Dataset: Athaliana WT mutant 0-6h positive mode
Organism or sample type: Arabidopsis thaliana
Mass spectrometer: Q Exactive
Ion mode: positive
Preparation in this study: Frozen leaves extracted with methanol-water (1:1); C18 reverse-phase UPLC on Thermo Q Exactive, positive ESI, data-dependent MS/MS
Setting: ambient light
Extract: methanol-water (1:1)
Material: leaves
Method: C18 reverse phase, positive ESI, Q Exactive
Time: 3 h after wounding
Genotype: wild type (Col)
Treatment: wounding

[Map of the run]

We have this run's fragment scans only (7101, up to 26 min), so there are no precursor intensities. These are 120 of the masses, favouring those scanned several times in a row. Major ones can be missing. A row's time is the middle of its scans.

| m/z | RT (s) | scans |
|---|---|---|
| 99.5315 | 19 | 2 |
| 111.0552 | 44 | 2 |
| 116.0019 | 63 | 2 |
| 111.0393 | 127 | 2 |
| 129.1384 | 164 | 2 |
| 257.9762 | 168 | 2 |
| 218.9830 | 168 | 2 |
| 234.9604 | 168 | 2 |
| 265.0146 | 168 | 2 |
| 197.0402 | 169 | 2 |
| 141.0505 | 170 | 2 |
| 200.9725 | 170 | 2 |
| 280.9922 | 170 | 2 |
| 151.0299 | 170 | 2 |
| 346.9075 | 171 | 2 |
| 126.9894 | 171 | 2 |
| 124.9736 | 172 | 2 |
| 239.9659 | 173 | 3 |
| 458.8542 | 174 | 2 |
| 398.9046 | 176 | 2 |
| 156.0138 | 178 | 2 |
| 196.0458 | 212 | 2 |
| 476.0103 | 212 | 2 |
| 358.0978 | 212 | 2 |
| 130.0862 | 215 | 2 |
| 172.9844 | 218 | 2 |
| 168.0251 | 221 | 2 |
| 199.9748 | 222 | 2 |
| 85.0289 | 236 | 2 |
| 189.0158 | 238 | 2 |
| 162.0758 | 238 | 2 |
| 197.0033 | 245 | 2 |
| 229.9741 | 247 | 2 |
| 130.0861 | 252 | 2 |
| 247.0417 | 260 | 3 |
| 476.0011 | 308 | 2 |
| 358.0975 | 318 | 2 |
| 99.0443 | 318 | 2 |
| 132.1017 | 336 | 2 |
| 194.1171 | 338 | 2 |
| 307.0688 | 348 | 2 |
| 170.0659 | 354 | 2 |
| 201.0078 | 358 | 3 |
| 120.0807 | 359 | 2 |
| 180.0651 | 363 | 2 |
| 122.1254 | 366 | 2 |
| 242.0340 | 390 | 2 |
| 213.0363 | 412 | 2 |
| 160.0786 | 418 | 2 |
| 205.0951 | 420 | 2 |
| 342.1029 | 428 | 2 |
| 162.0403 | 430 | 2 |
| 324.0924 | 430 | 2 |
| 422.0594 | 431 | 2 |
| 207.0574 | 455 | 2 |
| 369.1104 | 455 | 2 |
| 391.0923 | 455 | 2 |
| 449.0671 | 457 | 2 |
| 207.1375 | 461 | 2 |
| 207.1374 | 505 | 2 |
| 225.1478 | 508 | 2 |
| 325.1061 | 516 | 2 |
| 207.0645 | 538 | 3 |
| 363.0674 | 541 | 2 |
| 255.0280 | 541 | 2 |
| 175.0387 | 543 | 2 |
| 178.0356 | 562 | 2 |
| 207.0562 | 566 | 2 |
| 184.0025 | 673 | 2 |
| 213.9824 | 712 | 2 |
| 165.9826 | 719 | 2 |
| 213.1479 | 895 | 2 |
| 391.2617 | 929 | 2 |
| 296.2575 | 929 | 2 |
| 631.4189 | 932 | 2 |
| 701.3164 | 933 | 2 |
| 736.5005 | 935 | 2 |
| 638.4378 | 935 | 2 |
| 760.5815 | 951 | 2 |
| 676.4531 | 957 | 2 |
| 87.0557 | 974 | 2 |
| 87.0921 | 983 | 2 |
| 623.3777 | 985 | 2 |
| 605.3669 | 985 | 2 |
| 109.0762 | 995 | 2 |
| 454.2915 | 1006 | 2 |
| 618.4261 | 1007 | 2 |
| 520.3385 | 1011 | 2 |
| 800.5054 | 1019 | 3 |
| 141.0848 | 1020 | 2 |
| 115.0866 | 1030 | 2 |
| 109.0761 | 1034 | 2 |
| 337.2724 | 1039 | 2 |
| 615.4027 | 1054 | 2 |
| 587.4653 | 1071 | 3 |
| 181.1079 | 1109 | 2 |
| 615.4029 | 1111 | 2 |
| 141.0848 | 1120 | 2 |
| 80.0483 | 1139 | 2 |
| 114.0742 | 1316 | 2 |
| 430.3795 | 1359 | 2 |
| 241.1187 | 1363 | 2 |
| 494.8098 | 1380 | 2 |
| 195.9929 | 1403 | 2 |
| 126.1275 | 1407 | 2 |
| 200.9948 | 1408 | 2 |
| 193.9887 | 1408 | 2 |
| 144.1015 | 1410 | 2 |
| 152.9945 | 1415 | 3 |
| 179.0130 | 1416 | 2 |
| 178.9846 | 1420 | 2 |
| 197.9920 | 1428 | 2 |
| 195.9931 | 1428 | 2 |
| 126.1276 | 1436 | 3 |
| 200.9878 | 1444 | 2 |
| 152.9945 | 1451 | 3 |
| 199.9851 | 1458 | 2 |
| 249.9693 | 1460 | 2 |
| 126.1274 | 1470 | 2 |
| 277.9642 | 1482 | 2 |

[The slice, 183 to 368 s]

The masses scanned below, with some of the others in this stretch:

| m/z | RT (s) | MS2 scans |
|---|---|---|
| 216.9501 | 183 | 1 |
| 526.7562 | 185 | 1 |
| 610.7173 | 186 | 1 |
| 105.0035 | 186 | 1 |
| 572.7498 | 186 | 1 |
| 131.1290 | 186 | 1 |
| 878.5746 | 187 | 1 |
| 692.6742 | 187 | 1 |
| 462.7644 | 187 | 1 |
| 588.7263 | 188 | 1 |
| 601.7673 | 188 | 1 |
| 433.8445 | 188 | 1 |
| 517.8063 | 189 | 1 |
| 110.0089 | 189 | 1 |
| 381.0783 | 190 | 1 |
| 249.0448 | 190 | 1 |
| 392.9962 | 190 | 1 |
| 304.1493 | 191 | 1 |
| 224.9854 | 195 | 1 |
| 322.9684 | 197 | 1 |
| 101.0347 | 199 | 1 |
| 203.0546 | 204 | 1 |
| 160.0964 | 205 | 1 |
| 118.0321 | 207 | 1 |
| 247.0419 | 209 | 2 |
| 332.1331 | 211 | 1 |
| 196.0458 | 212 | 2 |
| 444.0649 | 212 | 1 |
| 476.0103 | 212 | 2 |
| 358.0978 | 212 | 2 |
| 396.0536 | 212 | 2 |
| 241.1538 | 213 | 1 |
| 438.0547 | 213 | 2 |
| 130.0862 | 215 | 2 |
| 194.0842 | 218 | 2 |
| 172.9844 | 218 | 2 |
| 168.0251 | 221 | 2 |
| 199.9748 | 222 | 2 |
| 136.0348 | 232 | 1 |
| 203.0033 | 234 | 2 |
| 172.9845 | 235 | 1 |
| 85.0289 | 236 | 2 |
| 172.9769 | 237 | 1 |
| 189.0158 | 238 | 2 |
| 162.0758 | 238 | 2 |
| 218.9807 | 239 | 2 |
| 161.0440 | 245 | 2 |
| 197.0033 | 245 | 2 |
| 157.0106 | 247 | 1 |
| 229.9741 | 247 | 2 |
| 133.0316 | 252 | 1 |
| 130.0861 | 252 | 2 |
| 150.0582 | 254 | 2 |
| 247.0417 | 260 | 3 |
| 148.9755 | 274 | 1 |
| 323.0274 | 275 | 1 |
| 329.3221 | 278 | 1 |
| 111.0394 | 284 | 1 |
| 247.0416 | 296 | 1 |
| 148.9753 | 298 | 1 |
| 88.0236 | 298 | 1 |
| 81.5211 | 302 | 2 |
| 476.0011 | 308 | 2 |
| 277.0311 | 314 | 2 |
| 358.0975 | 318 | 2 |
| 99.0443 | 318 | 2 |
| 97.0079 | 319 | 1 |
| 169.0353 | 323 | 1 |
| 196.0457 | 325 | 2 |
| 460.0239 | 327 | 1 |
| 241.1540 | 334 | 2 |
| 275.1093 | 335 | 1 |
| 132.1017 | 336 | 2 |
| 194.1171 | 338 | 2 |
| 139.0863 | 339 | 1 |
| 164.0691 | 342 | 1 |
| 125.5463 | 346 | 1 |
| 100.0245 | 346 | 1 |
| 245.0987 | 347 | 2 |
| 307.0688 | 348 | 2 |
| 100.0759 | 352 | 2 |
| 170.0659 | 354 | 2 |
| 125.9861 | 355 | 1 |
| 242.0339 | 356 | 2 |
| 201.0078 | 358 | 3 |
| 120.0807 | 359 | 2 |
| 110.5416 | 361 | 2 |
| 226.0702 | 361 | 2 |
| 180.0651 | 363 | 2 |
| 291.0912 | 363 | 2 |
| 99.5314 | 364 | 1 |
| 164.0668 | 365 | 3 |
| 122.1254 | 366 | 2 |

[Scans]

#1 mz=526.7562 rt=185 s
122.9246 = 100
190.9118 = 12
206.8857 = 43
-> Reads as inorganic or metal-containing ion.

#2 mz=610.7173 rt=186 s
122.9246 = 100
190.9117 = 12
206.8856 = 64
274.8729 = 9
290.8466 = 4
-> Reads as inorganic or metal-containing ion.

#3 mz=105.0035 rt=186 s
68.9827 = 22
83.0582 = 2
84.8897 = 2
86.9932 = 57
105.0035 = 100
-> Probably not a sample metabolite as such: magnesium adduct ion, MgCH5O4+. This scan alone may not settle the call.

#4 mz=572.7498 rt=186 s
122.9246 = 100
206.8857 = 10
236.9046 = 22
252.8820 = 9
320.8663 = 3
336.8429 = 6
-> Reads as inorganic or metal-containing ion.

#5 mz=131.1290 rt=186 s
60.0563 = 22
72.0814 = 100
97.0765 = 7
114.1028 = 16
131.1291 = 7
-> [M+H]+ of C5H14N4; probably Agmatine, N=C(N)NCCCCN or a near isomer. Likely class: Organonitrogen compounds.
Peak formulas, by exact mass: 131.1291 = C5H15N4+ (precursor) | 114.1028 = C5H12N3+ (NH3 lost) | 72.0814 = C4H10N+ (CH5N3 lost)
Structure candidates for C5H14N4 [M+H]+, most likely first: Agmatine, N=C(N)NCCCCN (47%) | something else (53%)

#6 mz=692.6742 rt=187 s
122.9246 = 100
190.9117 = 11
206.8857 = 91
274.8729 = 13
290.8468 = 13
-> Reads as inorganic or metal-containing ion.

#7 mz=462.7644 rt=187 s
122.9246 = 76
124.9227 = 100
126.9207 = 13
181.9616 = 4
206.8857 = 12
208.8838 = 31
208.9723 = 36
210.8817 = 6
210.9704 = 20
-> Reads as inorganic or metal-containing ion.

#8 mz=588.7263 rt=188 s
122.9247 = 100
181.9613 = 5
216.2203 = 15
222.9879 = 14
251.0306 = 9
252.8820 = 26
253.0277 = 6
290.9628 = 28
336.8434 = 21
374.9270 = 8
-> Reads as inorganic or metal-containing ion.

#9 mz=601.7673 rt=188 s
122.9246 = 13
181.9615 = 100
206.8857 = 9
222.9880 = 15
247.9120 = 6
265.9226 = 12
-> Reads as inorganic or metal-containing ion.

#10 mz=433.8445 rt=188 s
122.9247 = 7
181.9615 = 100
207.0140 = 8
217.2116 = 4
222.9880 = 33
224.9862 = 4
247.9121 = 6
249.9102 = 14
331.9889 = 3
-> Reads as inorganic or metal-containing ion.

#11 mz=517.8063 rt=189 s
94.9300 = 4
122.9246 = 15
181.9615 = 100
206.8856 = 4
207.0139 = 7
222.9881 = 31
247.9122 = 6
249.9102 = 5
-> Reads as inorganic or metal-containing ion.

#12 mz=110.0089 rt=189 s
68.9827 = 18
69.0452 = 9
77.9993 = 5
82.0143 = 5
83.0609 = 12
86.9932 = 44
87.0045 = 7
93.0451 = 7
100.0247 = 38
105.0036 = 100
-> Probably not a sample metabolite as such: magnesium adduct ion, MgC3H4NO2+.

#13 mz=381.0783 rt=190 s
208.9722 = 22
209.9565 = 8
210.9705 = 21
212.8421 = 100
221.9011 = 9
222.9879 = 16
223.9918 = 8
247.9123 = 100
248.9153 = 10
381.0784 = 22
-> Reads as inorganic or metal-containing ion.

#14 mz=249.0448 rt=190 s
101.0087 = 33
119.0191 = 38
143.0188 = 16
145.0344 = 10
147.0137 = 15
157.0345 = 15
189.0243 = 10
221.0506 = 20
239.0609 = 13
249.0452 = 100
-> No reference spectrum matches. No confident formula. Neutral losses: CO to 221.0506, C2H4O2 to 189.0243.

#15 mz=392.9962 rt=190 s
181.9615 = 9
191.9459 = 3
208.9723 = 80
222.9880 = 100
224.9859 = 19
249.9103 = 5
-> Reads as inorganic or metal-containing ion.

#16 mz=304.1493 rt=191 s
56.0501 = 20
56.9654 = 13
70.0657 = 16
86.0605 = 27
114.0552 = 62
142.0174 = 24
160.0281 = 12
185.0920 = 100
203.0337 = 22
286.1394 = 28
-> Tentatively Nicotianamine, NC(CCNC(CCN1CCC1C(=O)O)C(=O)O)C(=O)O or a related isomer (C12H21N3O6, [M+H]+). Likely class: Carboxylic acids and derivatives.
Peak formulas, by exact mass: 286.1394 = C12H20N3O5+ (H2O lost) | 185.0920 = C8H13N2O3+ (C4H9NO3 lost) | 114.0552 = C5H8NO2+ (C7H14N2O4 lost) | 86.0605 = C4H8NO+ | 70.0657 = C4H8N+ | 56.0501 = C3H6N+
Structure candidates for C12H21N3O6 [M+H]+, most likely first: Nicotianamine, NC(CCNC(CCN1CCC1C(=O)O)C(=O)O)C(=O)O (30%) | NC(CC(NCCCN1CCC1C(=O)O)C(=O)O)C(=O)O (8%) | something else (62%)

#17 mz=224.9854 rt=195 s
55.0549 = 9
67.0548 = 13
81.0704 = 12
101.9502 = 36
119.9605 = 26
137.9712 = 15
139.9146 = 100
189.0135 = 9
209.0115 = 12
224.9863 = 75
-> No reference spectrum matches. No confident formula.

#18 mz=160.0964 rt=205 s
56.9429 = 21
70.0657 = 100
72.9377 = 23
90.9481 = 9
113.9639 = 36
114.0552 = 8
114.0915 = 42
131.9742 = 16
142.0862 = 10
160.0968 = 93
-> Likely formula C7H13NO3 ([M+H]+, ion C7H14NO3+).
Peak formulas, by exact mass: 160.0968 = C7H14NO3+ (precursor) | 142.0862 = C7H12NO2+ (H2O lost) | 114.0915 = C6H12NO+ (CH2O2 lost) | 114.0552 = C5H8NO2+ (C2H6O lost) | 70.0657 = C4H8N+ (C3H6O3 lost)
Structure candidates for C7H13NO3 [M+H]+, most likely first: Medicanine, O=C(O)C1CCN1CCCO (25%) | 1-(2-hydroxyethyl)pyrrolidine-2-carboxylic acid, O=C(O)C1CCCN1CCO (6%) | 1-(1-hydroxyethyl)pyrrolidine-2-carboxylic acid, CC(O)N1CCCC1C(=O)O (5%) | something else (64%)

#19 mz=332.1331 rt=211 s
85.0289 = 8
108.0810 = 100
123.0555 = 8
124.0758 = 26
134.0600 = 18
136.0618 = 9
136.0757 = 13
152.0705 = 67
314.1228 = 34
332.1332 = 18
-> Tentatively Pyridoxine + O-Hex, Cc1ncc(COC2OC(CO)C(O)C(O)C2O)c(CO)c1O or a related isomer (C14H21NO8, [M+H]+). Likely class: Pyridines and derivatives.
Peak formulas, by exact mass: 332.1332 = C14H22NO8+ (precursor) | 152.0705 = C8H10NO2+ (C6H12O6 lost) | 136.0757 = C8H10NO+ (C6H12O7 lost) | 136.0618 = C4H10NO4+ (C10H12O4 lost) | 134.0600 = C8H8NO+ (C6H14O7 lost) | 124.0758 = C7H10NO+ | 108.0810 = C7H10N+ | 85.0289 = C4H5O2+
Structure candidates for C14H21NO8 [M+H]+, most likely first: Pyridoxine + O-Hex, Cc1ncc(COC2OC(CO)C(O)C(O)C2O)c(CO)c1O (17%) | Cc1ncc(COCC2OC(O)C(O)C(O)C2O)c(CO)c1O (6%) | Cc1ncc(COC2(CO)OC(CO)C(O)C2O)c(CO)c1O (4%) | something else (73%)

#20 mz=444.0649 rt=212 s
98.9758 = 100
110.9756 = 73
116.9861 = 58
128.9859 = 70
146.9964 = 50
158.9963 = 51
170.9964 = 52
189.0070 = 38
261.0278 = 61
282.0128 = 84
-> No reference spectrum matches. Candidate ion formulas, none certain: C18H19N3NaO5S2+, score 0.18. Neutral losses: C6H10O5 to 282.0128.

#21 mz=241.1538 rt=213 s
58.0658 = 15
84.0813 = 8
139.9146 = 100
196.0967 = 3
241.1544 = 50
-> Best ion formula, uncertain: C12H21N2O3+. The call may need more than this one scan. Much of the strong signal is not assigned to this ion.

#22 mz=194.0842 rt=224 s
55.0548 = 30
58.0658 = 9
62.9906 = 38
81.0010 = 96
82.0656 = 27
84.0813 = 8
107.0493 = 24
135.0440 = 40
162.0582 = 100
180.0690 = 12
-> Likely formula C7H15NO3S ([M+H]+, ion C7H16NO3S+).
Peak formulas, by exact mass: 180.0690 = C6H14NO3S+ (CH2 lost) | 162.0582 = C6H12NO2S+ (CH4O lost) | 107.0493 = C7H7O+ | 84.0813 = C5H10N+ (C2H6O3S lost) | 82.0656 = C5H8N+ | 81.0010 = CH5O2S+ (C6H11NO lost) | 62.9906 = CH3OS+ (C6H13NO2 lost) | 58.0658 = C3H8N+ (C4H8O3S lost) | 55.0548 = C4H7+ (C3H9NO3S lost)

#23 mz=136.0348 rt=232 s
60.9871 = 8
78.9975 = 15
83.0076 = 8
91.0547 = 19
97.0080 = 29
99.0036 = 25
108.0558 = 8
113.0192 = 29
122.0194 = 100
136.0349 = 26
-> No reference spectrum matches. No confident formula. Fragments with one fitting formula: 91.0547 C7H7+.

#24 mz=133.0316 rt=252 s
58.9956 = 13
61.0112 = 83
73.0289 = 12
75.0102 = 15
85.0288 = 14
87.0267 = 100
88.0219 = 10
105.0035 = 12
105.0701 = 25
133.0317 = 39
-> Best ion formula, uncertain: C5H9O2S+.
Peak formulas, by exact mass: 133.0317 = C5H9O2S+ (precursor) | 87.0267 = C4H7S+ (CH2O2 lost) | 85.0288 = C4H5O2+ (CH4S lost) | 73.0289 = C3H5O2+ (C2H4S lost) | 61.0112 = C2H5S+ (C3H4O2 lost) | 58.9956 = C2H3S+ (C3H6O2 lost)

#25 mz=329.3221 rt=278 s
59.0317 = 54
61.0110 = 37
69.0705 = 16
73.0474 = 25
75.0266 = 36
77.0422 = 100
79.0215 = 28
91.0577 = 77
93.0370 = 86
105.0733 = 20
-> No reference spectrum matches. No confident formula. Fragments with one fitting formula: 69.0705 C5H9+.

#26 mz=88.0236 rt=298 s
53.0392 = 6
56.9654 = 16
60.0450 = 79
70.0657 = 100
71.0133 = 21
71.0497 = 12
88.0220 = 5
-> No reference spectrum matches. No confident formula.

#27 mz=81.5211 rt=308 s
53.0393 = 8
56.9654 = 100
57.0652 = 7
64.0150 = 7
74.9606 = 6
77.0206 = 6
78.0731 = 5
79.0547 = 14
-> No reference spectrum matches. No confident formula.

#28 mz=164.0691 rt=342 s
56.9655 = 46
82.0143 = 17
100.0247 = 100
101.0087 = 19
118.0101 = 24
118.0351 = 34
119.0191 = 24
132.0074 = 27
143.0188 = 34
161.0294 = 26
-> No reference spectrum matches. No confident formula.

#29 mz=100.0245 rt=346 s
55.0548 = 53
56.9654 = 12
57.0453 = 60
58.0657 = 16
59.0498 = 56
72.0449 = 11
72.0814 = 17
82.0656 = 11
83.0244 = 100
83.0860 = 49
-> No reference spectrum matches. No confident formula.

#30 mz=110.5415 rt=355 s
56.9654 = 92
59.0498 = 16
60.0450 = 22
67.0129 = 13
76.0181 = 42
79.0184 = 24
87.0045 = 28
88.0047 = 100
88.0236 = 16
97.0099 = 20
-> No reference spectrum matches. No confident formula.

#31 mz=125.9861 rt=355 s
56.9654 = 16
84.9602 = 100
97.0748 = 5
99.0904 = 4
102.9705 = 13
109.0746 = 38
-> Probably not a sample metabolite as such: calcium adduct ion, CaC3H4NO2+.

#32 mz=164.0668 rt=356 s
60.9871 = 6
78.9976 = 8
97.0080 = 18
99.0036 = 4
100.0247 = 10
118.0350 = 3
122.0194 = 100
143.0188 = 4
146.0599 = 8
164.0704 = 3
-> Probably not a sample metabolite as such: magnesium adduct ion, MgC8H12O2+. This scan alone may not settle the call.

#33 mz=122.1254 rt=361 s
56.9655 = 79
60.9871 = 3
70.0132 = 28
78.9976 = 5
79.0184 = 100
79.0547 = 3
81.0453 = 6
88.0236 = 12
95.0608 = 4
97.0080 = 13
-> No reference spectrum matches. No confident formula.

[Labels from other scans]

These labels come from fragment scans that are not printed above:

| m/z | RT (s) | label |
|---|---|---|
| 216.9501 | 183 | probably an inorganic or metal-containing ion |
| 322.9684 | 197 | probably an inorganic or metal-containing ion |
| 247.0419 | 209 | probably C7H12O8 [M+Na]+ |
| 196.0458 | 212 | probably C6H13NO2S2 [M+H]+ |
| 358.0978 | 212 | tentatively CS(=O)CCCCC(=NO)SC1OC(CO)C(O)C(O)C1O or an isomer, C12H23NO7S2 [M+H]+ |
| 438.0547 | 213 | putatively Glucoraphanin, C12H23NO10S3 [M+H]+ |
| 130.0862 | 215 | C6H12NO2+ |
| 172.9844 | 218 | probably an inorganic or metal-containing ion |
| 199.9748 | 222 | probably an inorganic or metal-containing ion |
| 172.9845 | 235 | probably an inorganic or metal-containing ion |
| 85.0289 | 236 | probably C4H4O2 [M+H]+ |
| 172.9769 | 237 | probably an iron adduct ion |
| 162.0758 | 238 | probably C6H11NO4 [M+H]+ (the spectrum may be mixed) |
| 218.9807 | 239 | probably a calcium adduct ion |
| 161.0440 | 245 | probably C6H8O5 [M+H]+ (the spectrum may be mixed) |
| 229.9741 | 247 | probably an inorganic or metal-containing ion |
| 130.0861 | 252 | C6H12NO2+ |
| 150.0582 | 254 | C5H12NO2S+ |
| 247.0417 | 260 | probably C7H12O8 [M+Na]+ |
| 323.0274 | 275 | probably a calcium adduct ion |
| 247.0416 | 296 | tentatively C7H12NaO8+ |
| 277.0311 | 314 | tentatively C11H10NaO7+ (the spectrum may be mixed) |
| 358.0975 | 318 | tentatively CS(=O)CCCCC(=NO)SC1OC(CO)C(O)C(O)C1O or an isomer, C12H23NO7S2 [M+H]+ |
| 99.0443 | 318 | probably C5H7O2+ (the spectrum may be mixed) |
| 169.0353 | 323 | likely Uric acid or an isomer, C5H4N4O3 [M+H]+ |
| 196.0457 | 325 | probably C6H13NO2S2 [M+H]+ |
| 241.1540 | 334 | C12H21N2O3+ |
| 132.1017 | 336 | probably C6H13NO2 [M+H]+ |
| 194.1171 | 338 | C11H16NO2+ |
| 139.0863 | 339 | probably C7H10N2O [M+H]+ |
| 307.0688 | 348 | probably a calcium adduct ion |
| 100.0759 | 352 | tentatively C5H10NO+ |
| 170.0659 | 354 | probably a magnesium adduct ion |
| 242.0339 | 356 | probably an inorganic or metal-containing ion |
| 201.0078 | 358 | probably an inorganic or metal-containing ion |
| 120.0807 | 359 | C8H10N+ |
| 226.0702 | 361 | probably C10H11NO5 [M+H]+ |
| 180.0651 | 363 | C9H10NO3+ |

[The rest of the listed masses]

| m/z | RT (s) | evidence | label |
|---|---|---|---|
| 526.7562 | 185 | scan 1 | probably an inorganic or metal-containing ion |
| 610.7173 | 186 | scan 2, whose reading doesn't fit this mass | unknown |
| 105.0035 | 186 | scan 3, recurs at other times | probably a magnesium adduct ion (perhaps background, or a peak's tail) |
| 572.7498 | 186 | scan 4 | probably an inorganic or metal-containing ion |
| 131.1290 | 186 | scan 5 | likely Agmatine or an isomer, C5H14N4 [M+H]+ |
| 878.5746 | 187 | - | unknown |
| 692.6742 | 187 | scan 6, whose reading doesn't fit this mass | unknown |
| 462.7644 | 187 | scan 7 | probably an inorganic or metal-containing ion |
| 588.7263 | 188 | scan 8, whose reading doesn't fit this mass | unknown |
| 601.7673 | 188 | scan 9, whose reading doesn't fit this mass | unknown |
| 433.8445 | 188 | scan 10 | probably an inorganic or metal-containing ion |
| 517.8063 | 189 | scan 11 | probably an inorganic or metal-containing ion |
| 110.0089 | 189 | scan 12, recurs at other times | probably a magnesium adduct ion (perhaps background, or a peak's tail) |
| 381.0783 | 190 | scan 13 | probably an inorganic or metal-containing ion |
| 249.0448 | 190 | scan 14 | unknown |
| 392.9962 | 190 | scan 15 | probably an inorganic or metal-containing ion |
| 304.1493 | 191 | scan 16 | tentatively Nicotianamine or an isomer, C12H21N3O6 [M+H]+ |
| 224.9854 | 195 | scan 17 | unknown |
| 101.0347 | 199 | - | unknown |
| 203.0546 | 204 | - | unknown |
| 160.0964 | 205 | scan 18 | probably C7H13NO3 [M+H]+ |
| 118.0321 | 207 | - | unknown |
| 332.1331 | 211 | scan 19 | tentatively Pyridoxine + O-Hex or an isomer, C14H21NO8 [M+H]+ |
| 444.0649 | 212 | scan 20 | unknown |
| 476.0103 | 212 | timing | probably [M+K]+ of the molecule that gives 438.0547 (putatively Glucoraphanin) |
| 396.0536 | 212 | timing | probably [M+K]+ of the molecule that gives 358.0978 (tentatively CS(=O)CCCCC(=NO)SC1OC(CO)C(O)C(O)C1O or an isomer) |
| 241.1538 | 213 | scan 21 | tentatively C12H21N2O3+ (the spectrum may be mixed) |
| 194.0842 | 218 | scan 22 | probably C7H15NO3S [M+H]+ |
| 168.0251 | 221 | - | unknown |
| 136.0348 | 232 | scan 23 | unknown |
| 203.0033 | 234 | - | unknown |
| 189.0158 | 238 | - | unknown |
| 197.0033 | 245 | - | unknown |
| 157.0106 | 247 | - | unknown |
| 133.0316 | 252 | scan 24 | tentatively C5H9O2S+ |
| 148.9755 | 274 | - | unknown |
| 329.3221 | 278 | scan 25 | unknown |
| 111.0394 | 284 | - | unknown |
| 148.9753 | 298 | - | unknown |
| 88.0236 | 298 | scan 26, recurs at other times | unknown (perhaps background, or a peak's tail) |
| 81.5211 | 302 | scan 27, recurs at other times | unknown (perhaps background, or a peak's tail) |
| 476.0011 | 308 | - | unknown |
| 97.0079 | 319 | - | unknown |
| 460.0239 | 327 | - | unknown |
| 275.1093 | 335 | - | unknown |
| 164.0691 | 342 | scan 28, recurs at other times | unknown (perhaps background, or a peak's tail) |
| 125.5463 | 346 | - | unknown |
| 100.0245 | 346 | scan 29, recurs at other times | unknown (perhaps background, or a peak's tail) |
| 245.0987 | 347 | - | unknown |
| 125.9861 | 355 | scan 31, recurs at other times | probably a calcium adduct ion (perhaps background, or a peak's tail) |
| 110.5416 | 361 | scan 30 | unknown |
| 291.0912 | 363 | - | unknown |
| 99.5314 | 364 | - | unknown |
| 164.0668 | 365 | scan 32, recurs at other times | probably a magnesium adduct ion (perhaps background, or a peak's tail) |
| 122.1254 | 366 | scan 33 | unknown |

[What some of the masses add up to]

- At 212 s, 2 masses probably come from one molecule, tentatively CS(=O)CCCCC(=NO)SC1OC(CO)C(O)C(O)C1O or an isomer (C12H23NO7S2): 358.0978 [M+H]+ and 396.0536 [M+K]+.
- At 213 s, 2 masses probably come from one molecule, putatively Glucoraphanin (C12H23NO10S3): 438.0547 [M+H]+ and 476.0103 [M+K]+.